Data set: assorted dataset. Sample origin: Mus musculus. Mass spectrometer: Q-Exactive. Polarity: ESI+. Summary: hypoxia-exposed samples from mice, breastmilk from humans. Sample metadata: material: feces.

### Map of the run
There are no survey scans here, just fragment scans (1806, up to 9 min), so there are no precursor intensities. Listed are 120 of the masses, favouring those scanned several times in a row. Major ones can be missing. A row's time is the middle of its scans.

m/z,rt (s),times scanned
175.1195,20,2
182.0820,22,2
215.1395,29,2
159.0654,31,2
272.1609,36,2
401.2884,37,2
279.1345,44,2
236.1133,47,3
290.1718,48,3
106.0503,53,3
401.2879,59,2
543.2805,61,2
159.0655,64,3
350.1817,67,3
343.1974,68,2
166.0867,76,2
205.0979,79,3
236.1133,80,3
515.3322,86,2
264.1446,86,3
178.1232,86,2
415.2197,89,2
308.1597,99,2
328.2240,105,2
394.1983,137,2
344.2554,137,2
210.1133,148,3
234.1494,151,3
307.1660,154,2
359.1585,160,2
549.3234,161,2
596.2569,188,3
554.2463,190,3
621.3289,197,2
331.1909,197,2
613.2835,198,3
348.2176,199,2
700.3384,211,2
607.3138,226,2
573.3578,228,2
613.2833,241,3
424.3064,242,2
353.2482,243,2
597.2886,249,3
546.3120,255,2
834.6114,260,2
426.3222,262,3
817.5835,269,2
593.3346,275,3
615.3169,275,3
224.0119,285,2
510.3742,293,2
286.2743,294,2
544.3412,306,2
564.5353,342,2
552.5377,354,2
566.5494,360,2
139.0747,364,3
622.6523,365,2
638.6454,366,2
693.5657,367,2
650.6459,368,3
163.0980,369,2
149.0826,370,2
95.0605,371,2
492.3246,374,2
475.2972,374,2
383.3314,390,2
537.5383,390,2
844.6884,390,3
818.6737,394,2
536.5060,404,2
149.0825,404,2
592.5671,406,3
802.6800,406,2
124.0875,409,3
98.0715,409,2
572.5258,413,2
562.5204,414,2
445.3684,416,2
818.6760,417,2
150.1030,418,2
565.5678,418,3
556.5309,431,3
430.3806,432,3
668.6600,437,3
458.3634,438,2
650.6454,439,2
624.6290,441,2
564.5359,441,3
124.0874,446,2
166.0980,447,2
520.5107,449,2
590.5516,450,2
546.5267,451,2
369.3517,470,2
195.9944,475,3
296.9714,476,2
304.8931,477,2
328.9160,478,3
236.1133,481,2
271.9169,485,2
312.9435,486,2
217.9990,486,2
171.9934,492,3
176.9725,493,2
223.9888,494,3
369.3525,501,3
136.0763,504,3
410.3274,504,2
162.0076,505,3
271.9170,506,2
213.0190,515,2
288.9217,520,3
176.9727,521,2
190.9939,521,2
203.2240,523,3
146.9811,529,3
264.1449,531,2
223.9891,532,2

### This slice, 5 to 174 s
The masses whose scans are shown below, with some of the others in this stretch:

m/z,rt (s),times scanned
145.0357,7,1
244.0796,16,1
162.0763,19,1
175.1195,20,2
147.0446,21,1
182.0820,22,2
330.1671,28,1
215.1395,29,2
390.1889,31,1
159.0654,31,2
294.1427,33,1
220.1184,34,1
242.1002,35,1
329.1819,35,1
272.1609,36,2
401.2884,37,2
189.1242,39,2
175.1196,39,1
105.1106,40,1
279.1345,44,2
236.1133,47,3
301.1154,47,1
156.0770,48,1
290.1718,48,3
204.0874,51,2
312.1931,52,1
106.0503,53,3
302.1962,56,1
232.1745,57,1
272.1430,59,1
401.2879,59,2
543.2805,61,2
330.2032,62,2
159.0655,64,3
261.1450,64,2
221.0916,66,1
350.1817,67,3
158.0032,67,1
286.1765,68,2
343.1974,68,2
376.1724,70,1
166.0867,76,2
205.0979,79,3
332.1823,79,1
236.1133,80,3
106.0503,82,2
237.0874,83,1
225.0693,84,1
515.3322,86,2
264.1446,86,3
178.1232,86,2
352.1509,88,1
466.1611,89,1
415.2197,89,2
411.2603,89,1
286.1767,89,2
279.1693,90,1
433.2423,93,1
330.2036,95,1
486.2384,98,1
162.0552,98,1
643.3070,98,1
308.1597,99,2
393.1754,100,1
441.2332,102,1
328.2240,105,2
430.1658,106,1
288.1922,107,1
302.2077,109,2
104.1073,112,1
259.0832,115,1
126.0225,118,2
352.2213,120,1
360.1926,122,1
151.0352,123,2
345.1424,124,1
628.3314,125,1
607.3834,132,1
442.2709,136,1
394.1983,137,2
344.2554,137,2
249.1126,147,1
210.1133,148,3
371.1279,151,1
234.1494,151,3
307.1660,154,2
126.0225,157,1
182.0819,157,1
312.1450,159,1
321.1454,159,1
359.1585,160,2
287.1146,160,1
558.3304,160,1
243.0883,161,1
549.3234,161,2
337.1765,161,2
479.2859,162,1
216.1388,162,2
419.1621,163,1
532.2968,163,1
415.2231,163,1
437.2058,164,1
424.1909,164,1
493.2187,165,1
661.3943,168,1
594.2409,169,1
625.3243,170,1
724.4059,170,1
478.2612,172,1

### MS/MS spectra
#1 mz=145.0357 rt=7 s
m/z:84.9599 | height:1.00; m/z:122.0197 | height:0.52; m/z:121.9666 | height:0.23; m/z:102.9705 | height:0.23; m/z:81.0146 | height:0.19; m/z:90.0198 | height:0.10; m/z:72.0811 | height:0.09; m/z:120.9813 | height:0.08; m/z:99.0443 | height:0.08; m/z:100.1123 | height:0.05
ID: By mass alone: 99.0443 C5H7O2+.

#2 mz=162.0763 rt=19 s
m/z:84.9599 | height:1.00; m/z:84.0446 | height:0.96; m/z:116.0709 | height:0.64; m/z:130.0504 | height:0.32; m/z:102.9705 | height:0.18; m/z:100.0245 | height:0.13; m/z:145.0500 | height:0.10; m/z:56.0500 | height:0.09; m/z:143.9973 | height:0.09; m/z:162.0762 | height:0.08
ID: Likely Glutamic acid gamma methyl ester, COC(=O)CCC(N)C(=O)O (C6H11NO4, [M+H]+).
Peaks: m/z 56.0500 C3H6N+ loss of C3H6O4; m/z 84.0446 C4H6NO+ loss of C2H6O3; m/z 116.0709 C5H10NO2+ loss of CH2O2; m/z 130.0504 C5H8NO3+ loss of CH4O; m/z 145.0500 C6H9O4+ loss of NH3; m/z 162.0762 C6H12NO4+ (precursor)
Chance of each structure for C6H11NO4 [M+H]+: Glutamic acid gamma methyl ester, COC(=O)CCC(N)C(=O)O (0.72); not listed (0.28)

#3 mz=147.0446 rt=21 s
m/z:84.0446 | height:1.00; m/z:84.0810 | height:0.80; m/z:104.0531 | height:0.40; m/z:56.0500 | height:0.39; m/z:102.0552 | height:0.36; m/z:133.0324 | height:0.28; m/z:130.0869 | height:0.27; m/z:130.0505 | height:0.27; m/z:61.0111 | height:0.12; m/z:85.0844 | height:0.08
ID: By mass alone: 84.0810 C5H10N+, 84.0446 C4H6NO+, 56.0500 C3H6N+.

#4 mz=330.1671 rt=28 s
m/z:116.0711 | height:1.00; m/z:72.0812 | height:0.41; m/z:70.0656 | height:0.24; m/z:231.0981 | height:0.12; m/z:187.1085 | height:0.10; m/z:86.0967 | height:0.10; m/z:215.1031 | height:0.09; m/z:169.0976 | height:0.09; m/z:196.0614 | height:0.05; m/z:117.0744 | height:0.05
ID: Likely Val-Asp-Pro, CC(C)C(N)C(=O)NC(CC(=O)O)C(=O)N1CCCC1C(=O)O or a close isomer (C14H23N3O6, [M+H]+). Likely class: Carboxylic acids and derivatives.
Peaks: m/z 70.0656 C4H8N+; m/z 72.0812 C4H10N+; m/z 86.0967 C5H12N+; m/z 116.0711 C5H10NO2+; m/z 169.0976 C8H13N2O2+ loss of C6H11NO4; m/z 187.1085 C8H15N2O3+ loss of C6H9NO3; m/z 196.0614 C9H10NO4+ loss of C5H14N2O2; m/z 215.1031 C9H15N2O4+ loss of C5H9NO2; m/z 231.0981 C9H15N2O5+ loss of C5H9NO

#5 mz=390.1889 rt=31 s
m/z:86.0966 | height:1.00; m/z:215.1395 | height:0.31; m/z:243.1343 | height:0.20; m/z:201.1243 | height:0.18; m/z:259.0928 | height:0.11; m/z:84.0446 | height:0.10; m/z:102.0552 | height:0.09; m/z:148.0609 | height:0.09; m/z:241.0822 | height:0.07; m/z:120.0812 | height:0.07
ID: Tentatively Leu-Glu-Glu, CC(C)CC(N)C(=O)NC(CCC(=O)O)C(=O)NC(CCC(=O)O)C(=O)O or a related isomer (C16H27N3O8, [M+H]+).
Peaks: m/z 84.0446 C4H6NO+; m/z 86.0966 C5H12N+; m/z 102.0552 C4H8NO2+; m/z 120.0812 C8H10N+; m/z 148.0609 C5H10NO4+; m/z 201.1243 C9H17N2O3+ loss of C7H11NO5; m/z 215.1395 C10H19N2O3+ loss of C6H9NO5; m/z 241.0822 C10H13N2O5+ loss of C6H15NO3; m/z 243.1343 C11H19N2O4+ loss of C5H9NO4; m/z 259.0928 C10H15N2O6+ loss of C6H13NO2
Chance of each structure for C16H27N3O8 [M+H]+: Leu-Glu-Glu, CC(C)CC(N)C(=O)NC(CCC(=O)O)C(=O)NC(CCC(=O)O)C(=O)O (0.11); not listed (0.89)

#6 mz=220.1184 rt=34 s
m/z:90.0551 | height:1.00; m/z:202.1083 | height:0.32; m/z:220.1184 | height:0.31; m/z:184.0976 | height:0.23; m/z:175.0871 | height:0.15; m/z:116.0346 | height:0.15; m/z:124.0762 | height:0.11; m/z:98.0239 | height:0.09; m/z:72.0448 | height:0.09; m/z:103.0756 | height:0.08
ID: Putatively pantothenic acid (C9H17NO5, [M+H]+): CC(C)(CO)C(O)C(=O)NCCC(=O)O.
Peaks: m/z 72.0448 C3H6NO+ loss of C6H12O4; m/z 90.0551 C3H8NO2+ loss of C6H10O3; m/z 98.0239 C4H4NO2+; m/z 103.0756 C5H11O2+ loss of C4H7NO3; m/z 116.0346 C4H6NO3+ loss of C5H12O2; m/z 124.0762 C7H10NO+; m/z 184.0976 C9H14NO3+ loss of 2 H2O; m/z 202.1083 C9H16NO4+ loss of H2O; m/z 220.1184 C9H18NO5+ (precursor)

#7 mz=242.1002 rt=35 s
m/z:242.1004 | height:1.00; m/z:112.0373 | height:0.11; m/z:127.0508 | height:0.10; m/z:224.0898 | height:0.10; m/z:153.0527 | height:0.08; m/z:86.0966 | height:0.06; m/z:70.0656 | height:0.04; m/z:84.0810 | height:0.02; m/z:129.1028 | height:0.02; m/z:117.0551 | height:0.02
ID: Comes out with scan 6, and together they fit one molecule, C9H17NO5, as [M+H]+ there and [M+Na]+ here. Likely pantothenic acid, CC(C)(CO)C(O)C(=O)NCCC(=O)O (C9H17NO5, [M+Na]+).
Peaks: m/z 70.0656 C4H8N+ loss of C5H9NaO5; m/z 84.0810 C5H10N+ loss of C4H7NaO5; m/z 86.0966 C5H12N+ loss of C4H5NaO5; m/z 112.0373 C3H7NNaO2+ loss of C6H10O3; m/z 117.0551 C5H9O3+ loss of C4H8NNaO2; m/z 153.0527 C6H10NaO3+ loss of C3H7NO2; m/z 224.0898 C9H15NNaO4+ loss of H2O; m/z 242.1004 C9H17NNaO5+ (precursor)
Chance of each structure for C9H17NO5 [M+Na]+: pantothenic acid, CC(C)(CO)C(O)C(=O)NCCC(=O)O (0.76); not listed (0.24)

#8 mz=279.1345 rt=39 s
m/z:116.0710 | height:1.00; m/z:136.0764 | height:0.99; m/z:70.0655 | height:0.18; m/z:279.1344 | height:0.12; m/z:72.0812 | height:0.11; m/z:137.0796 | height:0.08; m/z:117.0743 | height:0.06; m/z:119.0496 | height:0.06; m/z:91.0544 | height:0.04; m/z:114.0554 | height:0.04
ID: Neutral formula C14H18N2O4 ([M+H]+); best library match tyrosyl-proline, SMILES Oc1ccc(CC(N)C(=O)N2CCCC2C(=O)O)cc1.
Peaks: m/z 70.0655 C4H8N+ pyrrolinium (proline/pyrrolidine immonium); m/z 72.0812 C4H10N+; m/z 91.0544 C7H7+ benzyl/tropylium; m/z 114.0554 C5H8NO2+ loss of C9H11NO2; m/z 116.0710 C5H10NO2+ loss of C9H9NO2; m/z 119.0496 C8H7O+ loss of C6H12N2O3; m/z 136.0764 C8H10NO+ tyrosine immonium; m/z 279.1344 C14H19N2O4+ (precursor)

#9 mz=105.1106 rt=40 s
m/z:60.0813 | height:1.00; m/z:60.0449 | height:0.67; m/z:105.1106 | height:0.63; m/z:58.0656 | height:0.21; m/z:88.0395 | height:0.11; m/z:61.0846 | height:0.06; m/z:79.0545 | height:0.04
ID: Not annotated.

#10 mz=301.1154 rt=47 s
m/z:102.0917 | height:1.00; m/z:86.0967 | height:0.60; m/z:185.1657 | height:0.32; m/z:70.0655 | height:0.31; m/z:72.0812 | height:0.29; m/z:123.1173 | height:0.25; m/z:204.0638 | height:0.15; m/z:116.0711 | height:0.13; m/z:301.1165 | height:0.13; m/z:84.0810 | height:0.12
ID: Elutes with scan 8, and the two masses fit one molecule, C14H18N2O4, as [M+H]+ there and [M+Na]+ here. Tentatively tyrosyl-proline, NC(Cc1ccc(O)cc1)C(=O)N1CCCC1C(=O)O or a related isomer (C14H18N2O4, [M+Na]+). Another ion of the same compound would help confirm this.
Peaks: m/z 70.0655 C4H8N+; m/z 72.0812 C4H10N+; m/z 84.0810 C5H10N+; m/z 86.0967 C5H12N+; m/z 102.0917 C5H12NO+ loss of C9H6NNaO3; m/z 116.0711 C5H10NO2+ loss of C9H8NNaO2; m/z 123.1173 C9H15+ loss of C5H3N2NaO4; m/z 204.0638 C9H11NNaO3+ loss of C5H7NO; m/z 301.1165 C14H18N2NaO4+ (precursor)

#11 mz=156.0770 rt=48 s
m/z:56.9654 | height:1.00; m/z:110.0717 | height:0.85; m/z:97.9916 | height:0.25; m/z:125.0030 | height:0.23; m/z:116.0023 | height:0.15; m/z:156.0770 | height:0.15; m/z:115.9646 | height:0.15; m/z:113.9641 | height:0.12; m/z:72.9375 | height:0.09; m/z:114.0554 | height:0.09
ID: [M+H]+ of C6H9N3O2; best candidate, uncertain: histidine, NC(Cc1c[nH]cn1)C(=O)O. Much of the strong signal is not assigned to this ion.

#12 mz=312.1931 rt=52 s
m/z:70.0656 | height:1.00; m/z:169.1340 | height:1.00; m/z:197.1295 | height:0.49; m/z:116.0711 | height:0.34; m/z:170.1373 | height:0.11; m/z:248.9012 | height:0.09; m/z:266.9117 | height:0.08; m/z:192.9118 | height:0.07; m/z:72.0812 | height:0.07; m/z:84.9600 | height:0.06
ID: Tentatively Pro-Val-Pro, CC(C)C(NC(=O)C1CCCN1)C(=O)N1CCCC1C(=O)O or a related isomer (C15H25N3O4, [M+H]+).
Peaks: m/z 70.0656 C4H8N+; m/z 72.0812 C4H10N+; m/z 116.0711 C5H10NO2+ loss of C10H16N2O2; m/z 169.1340 C9H17N2O+ loss of C6H9NO3; m/z 197.1295 C10H17N2O2+ loss of C5H9NO2

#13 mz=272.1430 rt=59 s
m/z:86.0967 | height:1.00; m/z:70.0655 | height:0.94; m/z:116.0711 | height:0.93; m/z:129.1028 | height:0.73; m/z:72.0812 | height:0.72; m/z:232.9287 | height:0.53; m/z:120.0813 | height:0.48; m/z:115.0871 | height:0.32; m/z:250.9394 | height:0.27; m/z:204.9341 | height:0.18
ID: Ranked ion formulas (unconfirmed): C12H22N3O2S+, score 0.34. By mass alone: 129.1028 C6H13N2O+, 120.0813 C8H10N+, 116.0711 C5H10NO2+, 115.0871 C5H11N2O+, 86.0967 C5H12N+, 72.0812 C4H10N+, 70.0655 C4H8N+.

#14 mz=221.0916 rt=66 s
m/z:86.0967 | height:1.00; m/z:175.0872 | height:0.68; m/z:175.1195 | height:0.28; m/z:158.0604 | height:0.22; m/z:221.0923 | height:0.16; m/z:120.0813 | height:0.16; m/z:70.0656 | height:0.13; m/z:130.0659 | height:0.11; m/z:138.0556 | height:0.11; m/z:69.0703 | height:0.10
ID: Tentative composition C11H13N2O3+. Possibly formed in the source.
Peaks: m/z 69.0703 C5H9+ loss of C6H4N2O3; m/z 70.0656 C4H8N+ loss of C7H5NO3; m/z 120.0813 C8H10N+ loss of C3H3NO3; m/z 130.0659 C9H8N+ loss of C2H5NO3; m/z 138.0556 C7H8NO2+ loss of C4H5NO; m/z 158.0604 C10H8NO+ loss of CH5NO2; m/z 175.0872 C10H11N2O+ loss of CH2O2; m/z 221.0923 C11H13N2O3+ (precursor)

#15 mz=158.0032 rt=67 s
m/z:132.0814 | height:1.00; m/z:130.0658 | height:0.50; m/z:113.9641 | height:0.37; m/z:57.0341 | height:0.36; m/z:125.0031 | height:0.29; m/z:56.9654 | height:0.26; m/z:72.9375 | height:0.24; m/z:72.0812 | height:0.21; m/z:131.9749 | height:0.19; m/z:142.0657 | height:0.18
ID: Reads as inorganic or metal-containing ion.

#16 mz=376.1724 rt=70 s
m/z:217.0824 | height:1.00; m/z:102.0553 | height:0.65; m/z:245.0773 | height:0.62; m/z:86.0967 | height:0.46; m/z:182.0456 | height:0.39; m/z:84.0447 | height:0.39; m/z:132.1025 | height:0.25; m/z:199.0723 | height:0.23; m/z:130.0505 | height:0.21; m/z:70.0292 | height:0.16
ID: C15H26N3O8+; most likely C15H25N3O8 as [M+H]+. No structure assigned.
Peaks: m/z 70.0292 C3H4NO+; m/z 84.0447 C4H6NO+; m/z 86.0967 C5H12N+; m/z 102.0553 C4H8NO2+; m/z 130.0505 C5H8NO3+; m/z 132.1025 C6H14NO2+; m/z 182.0456 C8H8NO4+ loss of C7H18N2O4; m/z 199.0723 C8H11N2O4+ loss of C7H15NO4; m/z 217.0824 C8H13N2O5+ loss of C7H13NO3; m/z 245.0773 C9H13N2O6+ loss of C6H13NO2
Chance of each structure for C15H25N3O8 [M+H]+: Asp-Glu-Ile, CCC(C)C(NC(=O)C(CCC(=O)O)NC(=O)C(N)CC(=O)O)C(=O)O (0.09); Asp-Glu-Leu, CC(C)CC(NC(=O)C(CCC(=O)O)NC(=O)C(N)CC(=O)O)C(=O)O (0.08); not listed (0.83)

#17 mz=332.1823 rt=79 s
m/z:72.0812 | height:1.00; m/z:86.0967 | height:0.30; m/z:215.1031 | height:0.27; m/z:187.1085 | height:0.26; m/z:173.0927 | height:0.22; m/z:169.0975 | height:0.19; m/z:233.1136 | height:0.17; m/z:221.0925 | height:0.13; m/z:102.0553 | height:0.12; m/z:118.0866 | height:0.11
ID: Tentatively Val-Asp-Val, CC(C)C(N)C(=O)NC(CC(=O)O)C(=O)NC(C(=O)O)C(C)C or a related isomer (C14H25N3O6, [M+H]+).
Peaks: m/z 72.0812 C4H10N+; m/z 86.0967 C5H12N+; m/z 102.0553 C4H8NO2+; m/z 118.0866 C5H12NO2+; m/z 169.0975 C8H13N2O2+ loss of C6H13NO4; m/z 173.0927 C7H13N2O3+ loss of C7H13NO3; m/z 187.1085 C8H15N2O3+ loss of C6H11NO3; m/z 215.1031 C9H15N2O4+ loss of C5H11NO2; m/z 221.0925 C11H13N2O3+; m/z 233.1136 C9H17N2O5+ loss of C5H9NO

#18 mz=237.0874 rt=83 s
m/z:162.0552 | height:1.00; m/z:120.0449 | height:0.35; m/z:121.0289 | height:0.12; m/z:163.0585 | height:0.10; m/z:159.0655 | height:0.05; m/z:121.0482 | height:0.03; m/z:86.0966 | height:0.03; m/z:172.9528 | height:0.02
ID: Likely 2-[(4-acetamidobenzoyl)amino]acetic acid, CC(=O)Nc1ccc(C(=O)NCC(=O)O)cc1 (C11H12N2O4, [M+H]+).
Peaks: m/z 120.0449 C7H6NO+ loss of C4H7NO3; m/z 121.0289 C7H5O2+ loss of C4H8N2O2; m/z 159.0655 C7H11O4+ loss of C4H2N2; m/z 162.0552 C9H8NO2+ loss of C2H5NO2
Chance of each structure for C11H12N2O4 [M+H]+: 2-[(4-acetamidobenzoyl)amino]acetic acid, CC(=O)Nc1ccc(C(=O)NCC(=O)O)cc1 (0.72); not listed (0.28)

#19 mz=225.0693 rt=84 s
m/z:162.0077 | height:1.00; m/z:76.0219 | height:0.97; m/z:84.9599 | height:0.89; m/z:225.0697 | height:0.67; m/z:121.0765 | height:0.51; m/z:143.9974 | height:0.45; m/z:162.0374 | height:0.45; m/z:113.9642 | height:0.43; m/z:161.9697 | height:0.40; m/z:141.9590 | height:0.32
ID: By mass alone: 121.0765 C7H9N2+.

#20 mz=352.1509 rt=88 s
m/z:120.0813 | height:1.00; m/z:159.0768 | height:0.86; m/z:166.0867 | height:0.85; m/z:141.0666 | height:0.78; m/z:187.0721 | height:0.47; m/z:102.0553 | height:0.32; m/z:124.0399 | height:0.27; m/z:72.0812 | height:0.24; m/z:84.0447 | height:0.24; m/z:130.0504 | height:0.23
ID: Tentatively Gly-Glu-Phe, NCC(=O)NC(CCC(=O)O)C(=O)NC(Cc1ccccc1)C(=O)O or a related isomer (C16H21N3O6, [M+H]+). Likely class: Carboxylic acids and derivatives.
Peaks: m/z 72.0812 C4H10N+; m/z 84.0447 C4H6NO+; m/z 102.0553 C4H8NO2+; m/z 120.0813 C8H10N+; m/z 124.0399 C6H6NO2+; m/z 130.0504 C5H8NO3+; m/z 141.0666 C6H9N2O2+; m/z 159.0768 C6H11N2O3+ loss of C10H11NO3; m/z 166.0867 C9H12NO2+ loss of C7H10N2O4; m/z 187.0721 C7H11N2O4+ loss of C9H11NO2

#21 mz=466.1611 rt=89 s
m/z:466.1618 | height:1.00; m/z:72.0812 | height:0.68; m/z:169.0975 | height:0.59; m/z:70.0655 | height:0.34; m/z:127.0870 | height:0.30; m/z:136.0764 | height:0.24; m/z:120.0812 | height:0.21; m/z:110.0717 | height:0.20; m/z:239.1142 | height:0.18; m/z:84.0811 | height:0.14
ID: Ranked ion formulas (unconfirmed): C24H24N3O7+, score 0.47; C16H28N5O9S+, score 0.08. By mass alone: 169.0975 C8H13N2O2+, 136.0764 C8H10NO+, 127.0870 C6H11N2O+, 120.0812 C8H10N+, 110.0717 C5H8N3+, 84.0811 C5H10N+, 72.0812 C4H10N+, 70.0655 C4H8N+.

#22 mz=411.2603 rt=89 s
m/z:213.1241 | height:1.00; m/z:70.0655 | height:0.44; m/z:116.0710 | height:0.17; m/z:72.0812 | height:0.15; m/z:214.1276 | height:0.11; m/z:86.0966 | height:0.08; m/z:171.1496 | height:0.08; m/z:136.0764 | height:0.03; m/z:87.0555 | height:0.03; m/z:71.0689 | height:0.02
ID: Likely CC(C)C(N)C(=O)NC(C(=O)N1CCCC1C(=O)N1CCCC1C(=O)O)C(C)C or a close isomer (C20H34N4O5, [M+H]+).
Peaks: m/z 70.0655 C4H8N+; m/z 72.0812 C4H10N+; m/z 86.0966 C5H12N+; m/z 116.0710 C5H10NO2+; m/z 171.1496 C9H19N2O+; m/z 213.1241 C10H17N2O3+ loss of C10H18N2O2

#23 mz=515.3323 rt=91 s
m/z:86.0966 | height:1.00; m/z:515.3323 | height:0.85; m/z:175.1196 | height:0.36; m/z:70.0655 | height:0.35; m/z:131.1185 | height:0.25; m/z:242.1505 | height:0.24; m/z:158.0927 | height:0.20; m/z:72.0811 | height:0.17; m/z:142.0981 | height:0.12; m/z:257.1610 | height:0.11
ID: C22H43N8O6+; most likely C22H42N8O6 as [M+H]+. No structure assigned.
Peaks: m/z 70.0655 C4H8N+; m/z 72.0811 C4H10N+; m/z 86.0966 C5H12N+; m/z 131.1185 C6H15N2O+; m/z 142.0981 C6H12N3O+; m/z 158.0927 C6H12N3O2+; m/z 175.1196 C6H15N4O2+; m/z 242.1505 C11H20N3O3+; m/z 257.1610 C11H21N4O3+; m/z 515.3323 C22H43N8O6+ (precursor)

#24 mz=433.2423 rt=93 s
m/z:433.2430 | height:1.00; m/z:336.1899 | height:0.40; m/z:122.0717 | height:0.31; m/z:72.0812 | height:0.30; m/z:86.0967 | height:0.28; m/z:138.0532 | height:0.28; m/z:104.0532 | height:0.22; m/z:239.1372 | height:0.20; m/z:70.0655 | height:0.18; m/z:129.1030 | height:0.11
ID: Comes out with scan 22, and together they fit one molecule, C20H34N4O5, as [M+H]+ there and [M+Na]+ here. Tentatively CC(C)C(N)C(=O)NC(C(=O)N1CCCC1C(=O)N1CCCC1C(=O)O)C(C)C or a related isomer (C20H34N4O5, [M+Na]+). Another ion of the same compound would help confirm this.
Peaks: m/z 70.0655 C4H8N+; m/z 72.0812 C4H10N+; m/z 86.0967 C5H12N+; m/z 122.0717 C6H8N3+; m/z 129.1030 C6H13N2O+; m/z 138.0532 C5H9NNaO2+; m/z 239.1372 C10H20N2NaO3+ loss of C10H14N2O2; m/z 336.1899 C15H27N3NaO4+ loss of C5H7NO; m/z 433.2430 C20H34N4NaO5+ (precursor)

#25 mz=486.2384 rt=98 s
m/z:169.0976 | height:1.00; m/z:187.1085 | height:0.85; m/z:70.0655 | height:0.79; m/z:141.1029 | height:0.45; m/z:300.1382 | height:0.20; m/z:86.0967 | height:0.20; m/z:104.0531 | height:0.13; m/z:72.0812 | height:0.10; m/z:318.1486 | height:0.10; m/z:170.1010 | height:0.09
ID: C21H36N5O6S+; most likely C21H35N5O6S as [M+H]+. No structure assigned.
Peaks: m/z 70.0655 C4H8N+; m/z 72.0812 C4H10N+; m/z 86.0967 C5H12N+; m/z 104.0531 C4H10NS+; m/z 141.1029 C7H13N2O+; m/z 169.0976 C8H13N2O2+; m/z 187.1085 C8H15N2O3+; m/z 300.1382 C13H22N3O3S+ loss of C8H14N2O3; m/z 318.1486 C13H24N3O4S+ loss of C8H12N2O2
Chance of each structure for C21H35N5O6S [M+H]+: CSCCC(NC(=O)C(C)NC(=O)C1CCCN1)C(=O)N1CCCC1C(=O)NC(C)C(=O)O (in silico) (0.08); CSCCC(NC(=O)C(C)NC(=O)C1CCCN1)C(=O)NC(C)C(=O)N1CCCC1C(=O)O (0.08); not listed (0.84)

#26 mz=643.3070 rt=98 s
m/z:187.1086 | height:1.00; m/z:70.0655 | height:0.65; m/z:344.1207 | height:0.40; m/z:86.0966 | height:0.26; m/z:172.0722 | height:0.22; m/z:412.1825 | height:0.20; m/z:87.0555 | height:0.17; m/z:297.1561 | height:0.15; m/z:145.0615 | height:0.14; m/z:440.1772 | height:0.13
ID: By mass alone: 172.0722 C6H10N3O3+, 145.0615 C5H9N2O3+, 87.0555 C3H7N2O+, 86.0966 C5H12N+, 70.0655 C4H8N+.

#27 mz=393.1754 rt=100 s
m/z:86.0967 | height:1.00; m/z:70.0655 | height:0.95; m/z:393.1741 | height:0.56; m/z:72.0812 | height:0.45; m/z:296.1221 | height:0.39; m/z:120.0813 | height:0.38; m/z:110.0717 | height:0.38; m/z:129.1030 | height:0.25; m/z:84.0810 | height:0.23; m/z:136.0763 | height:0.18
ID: Tentative composition C16H26N4NaO6+.
Peaks: m/z 70.0655 C4H8N+; m/z 72.0812 C4H10N+; m/z 84.0810 C5H10N+; m/z 86.0967 C5H12N+; m/z 110.0717 C5H8N3+; m/z 120.0813 C8H10N+; m/z 129.1030 C6H13N2O+; m/z 136.0763 C8H10NO+; m/z 296.1221 C11H19N3NaO5+ loss of C5H7NO; m/z 393.1741 C16H26N4NaO6+ (precursor)

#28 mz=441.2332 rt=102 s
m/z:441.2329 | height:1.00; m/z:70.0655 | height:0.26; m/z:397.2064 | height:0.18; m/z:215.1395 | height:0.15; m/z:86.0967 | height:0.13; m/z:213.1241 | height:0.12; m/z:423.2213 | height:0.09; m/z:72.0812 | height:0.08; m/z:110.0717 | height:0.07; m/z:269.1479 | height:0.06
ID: Ranked ion formulas (unconfirmed): C18H34N4NaO7+, score 0.40. By mass alone: 110.0717 C5H8N3+, 86.0967 C5H12N+, 72.0812 C4H10N+, 70.0655 C4H8N+.

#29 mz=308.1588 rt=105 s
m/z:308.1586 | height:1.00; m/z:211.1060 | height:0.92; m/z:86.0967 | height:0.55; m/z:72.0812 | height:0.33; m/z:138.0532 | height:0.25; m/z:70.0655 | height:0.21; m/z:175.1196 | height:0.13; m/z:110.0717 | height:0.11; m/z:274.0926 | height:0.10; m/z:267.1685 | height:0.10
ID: C13H23N3NaO4+; most likely C13H23N3O4 as [M+Na]+. No structure assigned. This scan alone may not settle the call.
Peaks: m/z 70.0655 C4H8N+; m/z 72.0812 C4H10N+; m/z 86.0967 C5H12N+; m/z 110.0717 C5H8N3+ loss of C8H15NaO4; m/z 138.0532 C5H9NNaO2+ loss of C8H14N2O2; m/z 211.1060 C8H16N2NaO3+ loss of C5H7NO; m/z 308.1586 C13H23N3NaO4+ (precursor)

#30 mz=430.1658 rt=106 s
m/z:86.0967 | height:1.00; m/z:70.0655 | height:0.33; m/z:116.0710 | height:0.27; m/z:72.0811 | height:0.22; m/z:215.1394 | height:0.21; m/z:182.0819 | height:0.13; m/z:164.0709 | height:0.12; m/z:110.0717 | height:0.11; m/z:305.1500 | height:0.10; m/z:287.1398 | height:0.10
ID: Ranked ion formulas (unconfirmed): C18H28N3O7S+, score 0.15. By mass alone: 116.0710 C5H10NO2+, 110.0717 C5H8N3+, 86.0967 C5H12N+, 72.0811 C4H10N+, 70.0655 C4H8N+.

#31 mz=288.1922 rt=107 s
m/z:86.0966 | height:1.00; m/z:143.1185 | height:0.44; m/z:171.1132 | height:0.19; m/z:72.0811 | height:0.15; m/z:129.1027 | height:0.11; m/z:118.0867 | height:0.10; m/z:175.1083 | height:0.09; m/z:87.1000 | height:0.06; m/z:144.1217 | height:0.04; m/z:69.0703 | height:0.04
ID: Tentatively Ile-Gly-Val, CCC(C)C(N)C(=O)NCC(=O)NC(C(=O)O)C(C)C or a related isomer (C13H25N3O4, [M+H]+).
Peaks: m/z 72.0811 C4H10N+; m/z 86.0966 C5H12N+; m/z 118.0867 C5H12NO2+ loss of C8H14N2O2; m/z 129.1027 C6H13N2O+ loss of C7H13NO3; m/z 143.1185 C7H15N2O+ loss of C6H11NO3; m/z 171.1132 C8H15N2O2+ loss of C5H11NO2; m/z 175.1083 C7H15N2O3+ loss of C6H11NO

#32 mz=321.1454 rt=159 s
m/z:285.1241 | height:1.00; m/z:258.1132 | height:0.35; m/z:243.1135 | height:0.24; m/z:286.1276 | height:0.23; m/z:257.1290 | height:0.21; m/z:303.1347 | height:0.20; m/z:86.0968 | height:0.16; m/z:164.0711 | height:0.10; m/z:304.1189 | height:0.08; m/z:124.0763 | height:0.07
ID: C16H21N2O5+; most likely C16H20N2O5 as [M+H]+. No structure assigned.
Peaks: m/z 86.0968 C5H12N+; m/z 124.0763 C7H10NO+ loss of C9H11NO4; m/z 164.0711 C9H10NO2+ loss of C7H11NO3; m/z 243.1135 C14H15N2O2+ loss of C2H6O3; m/z 257.1290 C15H17N2O2+ loss of CH2O2 + H2O; m/z 258.1132 C15H16NO3+ loss of CH5NO2; m/z 285.1241 C16H17N2O3+ loss of 2 H2O; m/z 303.1347 C16H19N2O4+ loss of H2O; m/z 304.1189 C16H18NO5+ loss of NH3

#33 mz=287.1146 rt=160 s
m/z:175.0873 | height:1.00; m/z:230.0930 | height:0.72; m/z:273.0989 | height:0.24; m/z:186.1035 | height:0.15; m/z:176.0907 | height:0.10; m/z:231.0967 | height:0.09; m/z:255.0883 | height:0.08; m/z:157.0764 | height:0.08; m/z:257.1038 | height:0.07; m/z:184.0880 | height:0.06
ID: C14H15N4O3+; most likely C14H14N4O3 as [M+H]+. No structure assigned.
Peaks: m/z 157.0764 C10H9N2+ loss of C4H6N2O3; m/z 175.0873 C10H11N2O+ loss of C4H4N2O2; m/z 184.0880 C11H10N3+ loss of C3H5NO3; m/z 186.1035 C11H12N3+ loss of C3H3NO3; m/z 230.0930 C12H12N3O2+ loss of C2H3NO; m/z 255.0883 C13H11N4O2+ loss of CH4O; m/z 257.1038 C13H13N4O2+ loss of CH2O; m/z 273.0989 C13H13N4O3+ loss of CH2
Chance of each structure for C14H14N4O3 [M+H]+: 10-(methoxymethyl)-7,8-dimethylbenzo[g]pteridine-2,4-dione, COCn1c2nc(=O)[nH]c(=O)c-2nc2cc(C)c(C)cc21 (0.32); 10-(2-hydroxyethyl)-7,8-dimethylbenzo[g]pteridine-2,4-dione, Cc1cc2nc3c(=O)[nH]c(=O)nc-3n(CCO)c2cc1C (0.08); COCn1c(=O)nc(O)c2nc3cc(C)c(C)cc3nc21 (in silico) (0.04); Cc1cc2c(cc1C)[n+]([O-])c1c(=O)n(C)c(=O)nc-1n2C (0.03); not listed (0.53)

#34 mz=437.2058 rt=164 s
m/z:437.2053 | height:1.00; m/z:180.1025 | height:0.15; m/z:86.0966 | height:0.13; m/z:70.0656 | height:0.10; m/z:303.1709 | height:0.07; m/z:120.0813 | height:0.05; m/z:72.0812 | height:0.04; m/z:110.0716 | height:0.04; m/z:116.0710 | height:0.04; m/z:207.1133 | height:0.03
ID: C23H30N2NaO5+; most likely C23H30N2O5 as [M+Na]+. No structure assigned. Another ion of the same compound would help confirm this.
Peaks: m/z 70.0656 C4H8N+; m/z 72.0812 C4H10N+; m/z 86.0966 C5H12N+; m/z 116.0710 C5H10NO2+; m/z 120.0813 C8H10N+; m/z 180.1025 C10H14NO2+; m/z 207.1133 C11H15N2O2+; m/z 303.1709 C17H23N2O3+ loss of C6H7NaO2; m/z 437.2053 C23H30N2NaO5+ (precursor)

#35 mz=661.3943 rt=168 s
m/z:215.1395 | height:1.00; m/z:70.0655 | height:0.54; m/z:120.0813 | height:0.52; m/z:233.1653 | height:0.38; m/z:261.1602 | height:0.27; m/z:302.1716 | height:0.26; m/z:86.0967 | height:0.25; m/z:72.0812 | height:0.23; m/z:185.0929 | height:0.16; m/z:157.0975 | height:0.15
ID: C33H53N6O8+; most likely C33H52N6O8 as [M+H]+. No structure assigned. Likely class: Polypeptides.
Peaks: m/z 70.0655 C4H8N+; m/z 72.0812 C4H10N+; m/z 86.0967 C5H12N+; m/z 120.0813 C8H10N+; m/z 157.0975 C7H13N2O2+; m/z 185.0929 C8H13N2O3+; m/z 215.1395 C10H19N2O3+; m/z 233.1653 C14H21N2O+; m/z 261.1602 C15H21N2O2+; m/z 302.1716 C13H24N3O5+
Chance of each structure for C33H52N6O8 [M+H]+: CC(C)CC(NC(=O)C(N)Cc1ccccc1)C(=O)NC(C(=O)NC(CO)C(=O)N1CCCC1C(=O)NC(C(=O)O)C(C)C)C(C)C (in silico) (0.14); not listed (0.86)

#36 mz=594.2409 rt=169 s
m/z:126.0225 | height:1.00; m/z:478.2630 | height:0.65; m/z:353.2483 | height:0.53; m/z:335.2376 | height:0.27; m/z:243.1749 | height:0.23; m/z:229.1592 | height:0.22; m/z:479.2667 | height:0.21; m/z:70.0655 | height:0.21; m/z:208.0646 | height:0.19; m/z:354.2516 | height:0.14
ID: C26H44NO10S2+; most likely C26H43NO10S2 as [M+H]+. No structure assigned. Likely class: Steroids and steroid derivatives.
Peaks: m/z 70.0655 C4H8N+; m/z 126.0225 C2H8NO3S+; m/z 208.0646 C7H14NO4S+; m/z 229.1592 C16H21O+; m/z 243.1749 C17H23O+; m/z 335.2376 C24H31O+; m/z 353.2483 C24H33O2+
Chance of each structure for C26H43NO10S2 [M+H]+: CC(CCC(=O)NCCS(=O)(=O)O)C1CCC2C3C(OS(=O)(=O)O)CC4CC(=O)CCC4(C)C3CC(O)C12C (in silico) (0.08); CC(CCC(=O)NCCS(=O)(=O)O)C1CCC2C3C(O)C=C4CC(OS(=O)(=O)O)CCC4(C)C3CC(O)C12C (0.07); CC(CCC(=O)NCCS(=O)(=O)O)C1CCC2C3C(O)CC4CC(=O)CCC4(C)C3CC(OS(=O)(=O)O)C12C (in silico) (0.06); not listed (0.79)

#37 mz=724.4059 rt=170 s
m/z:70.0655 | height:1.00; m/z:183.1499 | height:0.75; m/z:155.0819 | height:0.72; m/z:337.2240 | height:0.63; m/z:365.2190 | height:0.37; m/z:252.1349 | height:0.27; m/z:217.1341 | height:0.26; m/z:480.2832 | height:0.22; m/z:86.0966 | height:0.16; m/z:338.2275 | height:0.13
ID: C37H54N7O8+; most likely C37H53N7O8 as [M+H]+. No structure assigned.
Peaks: m/z 70.0655 C4H8N+; m/z 86.0966 C5H12N+; m/z 155.0819 C7H11N2O2+; m/z 183.1499 C10H19N2O+; m/z 217.1341 C13H17N2O+; m/z 252.1349 C12H18N3O3+; m/z 480.2832 C23H38N5O6+
Chance of each structure for C37H53N7O8 [M+H]+: CCC(C)C(NC(=O)C1CCCN1C(=O)CNC(=O)C1CCCN1C(=O)C(Cc1ccccc1)NC(=O)C1CCCN1)C(=O)N1CCCC1C(=O)O (in silico) (0.09); CC(C)CC(NC(=O)C1CCCN1C(=O)CNC(=O)C1CCCN1C(=O)C(Cc1ccccc1)NC(=O)C1CCCN1)C(=O)N1CCCC1C(=O)O (in silico) (0.03); not listed (0.88)

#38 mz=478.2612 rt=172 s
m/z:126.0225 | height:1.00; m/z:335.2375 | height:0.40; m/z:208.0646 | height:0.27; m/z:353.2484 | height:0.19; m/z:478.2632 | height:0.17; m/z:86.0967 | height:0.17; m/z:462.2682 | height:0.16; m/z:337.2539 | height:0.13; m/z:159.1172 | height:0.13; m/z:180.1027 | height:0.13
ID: Composition C26H40NO5S+; not identified further.
Peaks: m/z 86.0967 C5H12N+; m/z 126.0225 C2H8NO3S+; m/z 159.1172 C12H15+; m/z 180.1027 C10H14NO2+; m/z 208.0646 C7H14NO4S+; m/z 335.2375 C24H31O+; m/z 337.2539 C24H33O+ loss of C2H7NO4S; m/z 353.2484 C24H33O2+ loss of C2H7NO3S; m/z 478.2632 C26H40NO5S+ (precursor)

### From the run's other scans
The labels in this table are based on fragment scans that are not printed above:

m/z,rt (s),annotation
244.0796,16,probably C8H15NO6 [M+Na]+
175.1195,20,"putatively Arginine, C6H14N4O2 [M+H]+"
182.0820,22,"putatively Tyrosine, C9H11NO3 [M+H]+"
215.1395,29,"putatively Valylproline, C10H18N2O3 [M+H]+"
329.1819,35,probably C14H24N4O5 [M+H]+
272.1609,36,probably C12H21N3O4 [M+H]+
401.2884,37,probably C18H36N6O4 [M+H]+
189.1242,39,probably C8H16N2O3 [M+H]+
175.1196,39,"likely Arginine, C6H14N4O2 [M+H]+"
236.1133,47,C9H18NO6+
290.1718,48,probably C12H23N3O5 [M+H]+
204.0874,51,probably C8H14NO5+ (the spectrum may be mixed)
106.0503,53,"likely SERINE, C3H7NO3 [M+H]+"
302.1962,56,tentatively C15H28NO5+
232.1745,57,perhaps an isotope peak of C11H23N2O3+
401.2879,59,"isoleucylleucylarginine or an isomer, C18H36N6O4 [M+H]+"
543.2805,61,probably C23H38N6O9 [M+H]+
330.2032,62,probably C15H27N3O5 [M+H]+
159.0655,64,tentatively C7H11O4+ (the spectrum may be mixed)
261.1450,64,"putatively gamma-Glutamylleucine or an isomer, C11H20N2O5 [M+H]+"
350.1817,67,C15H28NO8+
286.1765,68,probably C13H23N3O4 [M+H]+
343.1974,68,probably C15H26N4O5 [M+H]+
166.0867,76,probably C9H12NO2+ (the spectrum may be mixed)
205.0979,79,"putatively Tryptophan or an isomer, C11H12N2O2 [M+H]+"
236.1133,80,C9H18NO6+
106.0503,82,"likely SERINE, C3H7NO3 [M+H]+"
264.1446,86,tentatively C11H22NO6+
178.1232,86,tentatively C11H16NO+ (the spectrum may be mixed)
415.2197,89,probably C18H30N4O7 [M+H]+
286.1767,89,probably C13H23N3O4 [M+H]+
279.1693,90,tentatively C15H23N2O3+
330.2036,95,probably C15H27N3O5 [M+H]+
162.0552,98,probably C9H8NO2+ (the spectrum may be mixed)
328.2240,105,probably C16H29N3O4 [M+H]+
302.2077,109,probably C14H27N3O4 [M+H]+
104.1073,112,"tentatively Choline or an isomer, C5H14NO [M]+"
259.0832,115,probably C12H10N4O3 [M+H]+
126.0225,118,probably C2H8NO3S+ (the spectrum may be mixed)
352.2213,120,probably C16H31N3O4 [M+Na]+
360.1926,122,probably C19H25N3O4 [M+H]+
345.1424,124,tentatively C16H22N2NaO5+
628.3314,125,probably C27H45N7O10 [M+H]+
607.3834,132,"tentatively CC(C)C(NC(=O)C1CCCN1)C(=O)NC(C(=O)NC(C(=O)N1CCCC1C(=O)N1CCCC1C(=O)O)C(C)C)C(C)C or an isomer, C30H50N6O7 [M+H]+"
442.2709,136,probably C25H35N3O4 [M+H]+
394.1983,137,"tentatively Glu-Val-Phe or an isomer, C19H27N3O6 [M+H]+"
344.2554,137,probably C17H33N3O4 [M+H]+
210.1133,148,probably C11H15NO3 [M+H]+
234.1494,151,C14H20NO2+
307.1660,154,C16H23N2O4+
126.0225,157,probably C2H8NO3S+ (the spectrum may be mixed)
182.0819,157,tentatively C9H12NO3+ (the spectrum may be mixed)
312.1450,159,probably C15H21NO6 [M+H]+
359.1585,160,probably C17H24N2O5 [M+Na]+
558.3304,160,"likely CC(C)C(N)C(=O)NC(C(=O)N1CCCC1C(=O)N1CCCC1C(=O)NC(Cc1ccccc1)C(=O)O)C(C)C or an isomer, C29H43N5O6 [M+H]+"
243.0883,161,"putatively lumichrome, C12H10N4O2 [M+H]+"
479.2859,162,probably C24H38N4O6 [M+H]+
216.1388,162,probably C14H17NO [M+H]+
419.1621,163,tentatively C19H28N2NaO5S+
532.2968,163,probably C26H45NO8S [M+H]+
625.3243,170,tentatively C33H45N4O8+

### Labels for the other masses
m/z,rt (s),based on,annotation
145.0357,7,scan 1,unknown
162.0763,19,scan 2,"likely Glutamic acid gamma methyl ester, C6H11NO4 [M+H]+"
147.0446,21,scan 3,unknown
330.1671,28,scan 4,"likely Val-Asp-Pro or an isomer, C14H23N3O6 [M+H]+"
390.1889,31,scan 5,"tentatively Leu-Glu-Glu or an isomer, C16H27N3O8 [M+H]+"
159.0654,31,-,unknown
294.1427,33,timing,probably [M+Na]+ of the molecule that gives 272.1609 (C12H21N3O4)
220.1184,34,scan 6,"putatively pantothenic acid, C9H17NO5 [M+H]+"
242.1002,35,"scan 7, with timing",probably [M+Na]+ of the molecule that gives 220.1184 (putatively pantothenic acid)
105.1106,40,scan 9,unknown
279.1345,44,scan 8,"putatively tyrosyl-proline, C14H18N2O4 [M+H]+"
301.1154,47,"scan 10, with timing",probably [M+Na]+ of the molecule that gives 279.1345 (putatively tyrosyl-proline)
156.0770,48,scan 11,"tentatively histidine, C6H9N3O2 [M+H]+ (the spectrum may be mixed)"
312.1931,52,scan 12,"tentatively Pro-Val-Pro or an isomer, C15H25N3O4 [M+H]+"
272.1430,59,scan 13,unknown
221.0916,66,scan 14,tentatively C11H13N2O3+
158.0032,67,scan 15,probably an inorganic or metal-containing ion
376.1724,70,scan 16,probably C15H25N3O8 [M+H]+
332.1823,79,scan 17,"tentatively Val-Asp-Val or an isomer, C14H25N3O6 [M+H]+"
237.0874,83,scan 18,"likely 2-[(4-acetamidobenzoyl)amino]acetic acid, C11H12N2O4 [M+H]+"
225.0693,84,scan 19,unknown
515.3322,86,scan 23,probably C22H42N8O6 [M+H]+
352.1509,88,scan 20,"tentatively Gly-Glu-Phe or an isomer, C16H21N3O6 [M+H]+"
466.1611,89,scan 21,unknown
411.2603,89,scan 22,"likely CC(C)C(N)C(=O)NC(C(=O)N1CCCC1C(=O)N1CCCC1C(=O)O)C(C)C or an isomer, C20H34N4O5 [M+H]+"
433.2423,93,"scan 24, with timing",probably [M+Na]+ of the molecule that gives 411.2603 (C20H34N4O5)
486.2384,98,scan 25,probably C21H35N5O6S [M+H]+
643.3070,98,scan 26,unknown
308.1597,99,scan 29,probably C13H23N3O4 [M+Na]+
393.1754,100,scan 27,tentatively C16H26N4NaO6+
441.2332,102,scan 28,unknown
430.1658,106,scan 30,unknown
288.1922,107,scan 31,"tentatively Ile-Gly-Val or an isomer, C13H25N3O4 [M+H]+"
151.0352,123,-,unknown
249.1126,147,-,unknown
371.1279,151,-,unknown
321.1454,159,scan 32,probably C16H20N2O5 [M+H]+
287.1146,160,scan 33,probably C14H14N4O3 [M+H]+
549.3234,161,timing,probably [M+NH4]+ of the molecule that gives 532.2968 (C26H45NO8S)
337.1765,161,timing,probably [M+H]+ of the molecule that gives 359.1585 (C17H24N2O5)
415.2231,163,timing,probably [M+H]+ of the molecule that gives 437.2058 (C23H30N2O5)
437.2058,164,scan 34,probably C23H30N2O5 [M+Na]+
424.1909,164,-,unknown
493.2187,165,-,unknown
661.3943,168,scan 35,probably C33H52N6O8 [M+H]+
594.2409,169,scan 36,probably C26H43NO10S2 [M+H]+
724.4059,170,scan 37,probably C37H53N7O8 [M+H]+
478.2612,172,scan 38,C26H40NO5S+

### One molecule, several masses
- At 34 s, 2 masses probably come from one molecule, putatively pantothenic acid (C9H17NO5): 220.1184 [M+H]+ and 242.1002 [M+Na]+.
- At 36 s, 2 masses probably come from one molecule, C12H21N3O4: 272.1609 [M+H]+ and 294.1427 [M+Na]+.
- At 44 s, 2 masses probably come from one molecule, putatively tyrosyl-proline (C14H18N2O4): 279.1345 [M+H]+ and 301.1154 [M+Na]+.
- At 89 s, 2 masses probably come from one molecule, likely CC(C)C(N)C(=O)NC(C(=O)N1CCCC1C(=O)N1CCCC1C(=O)O)C(C)C or an isomer (C20H34N4O5): 411.2603 [M+H]+ and 433.2423 [M+Na]+.
- At 160 s, 2 masses probably come from one molecule, C17H24N2O5: 359.1585 [M+Na]+ and 337.1765 [M+H]+.
- At 163 s, 2 masses probably come from one molecule, C26H45NO8S: 532.2968 [M+H]+ and 549.3234 [M+NH4]+.
- At 164 s, 2 masses probably come from one molecule, C23H30N2O5: 437.2058 [M+Na]+ and 415.2231 [M+H]+.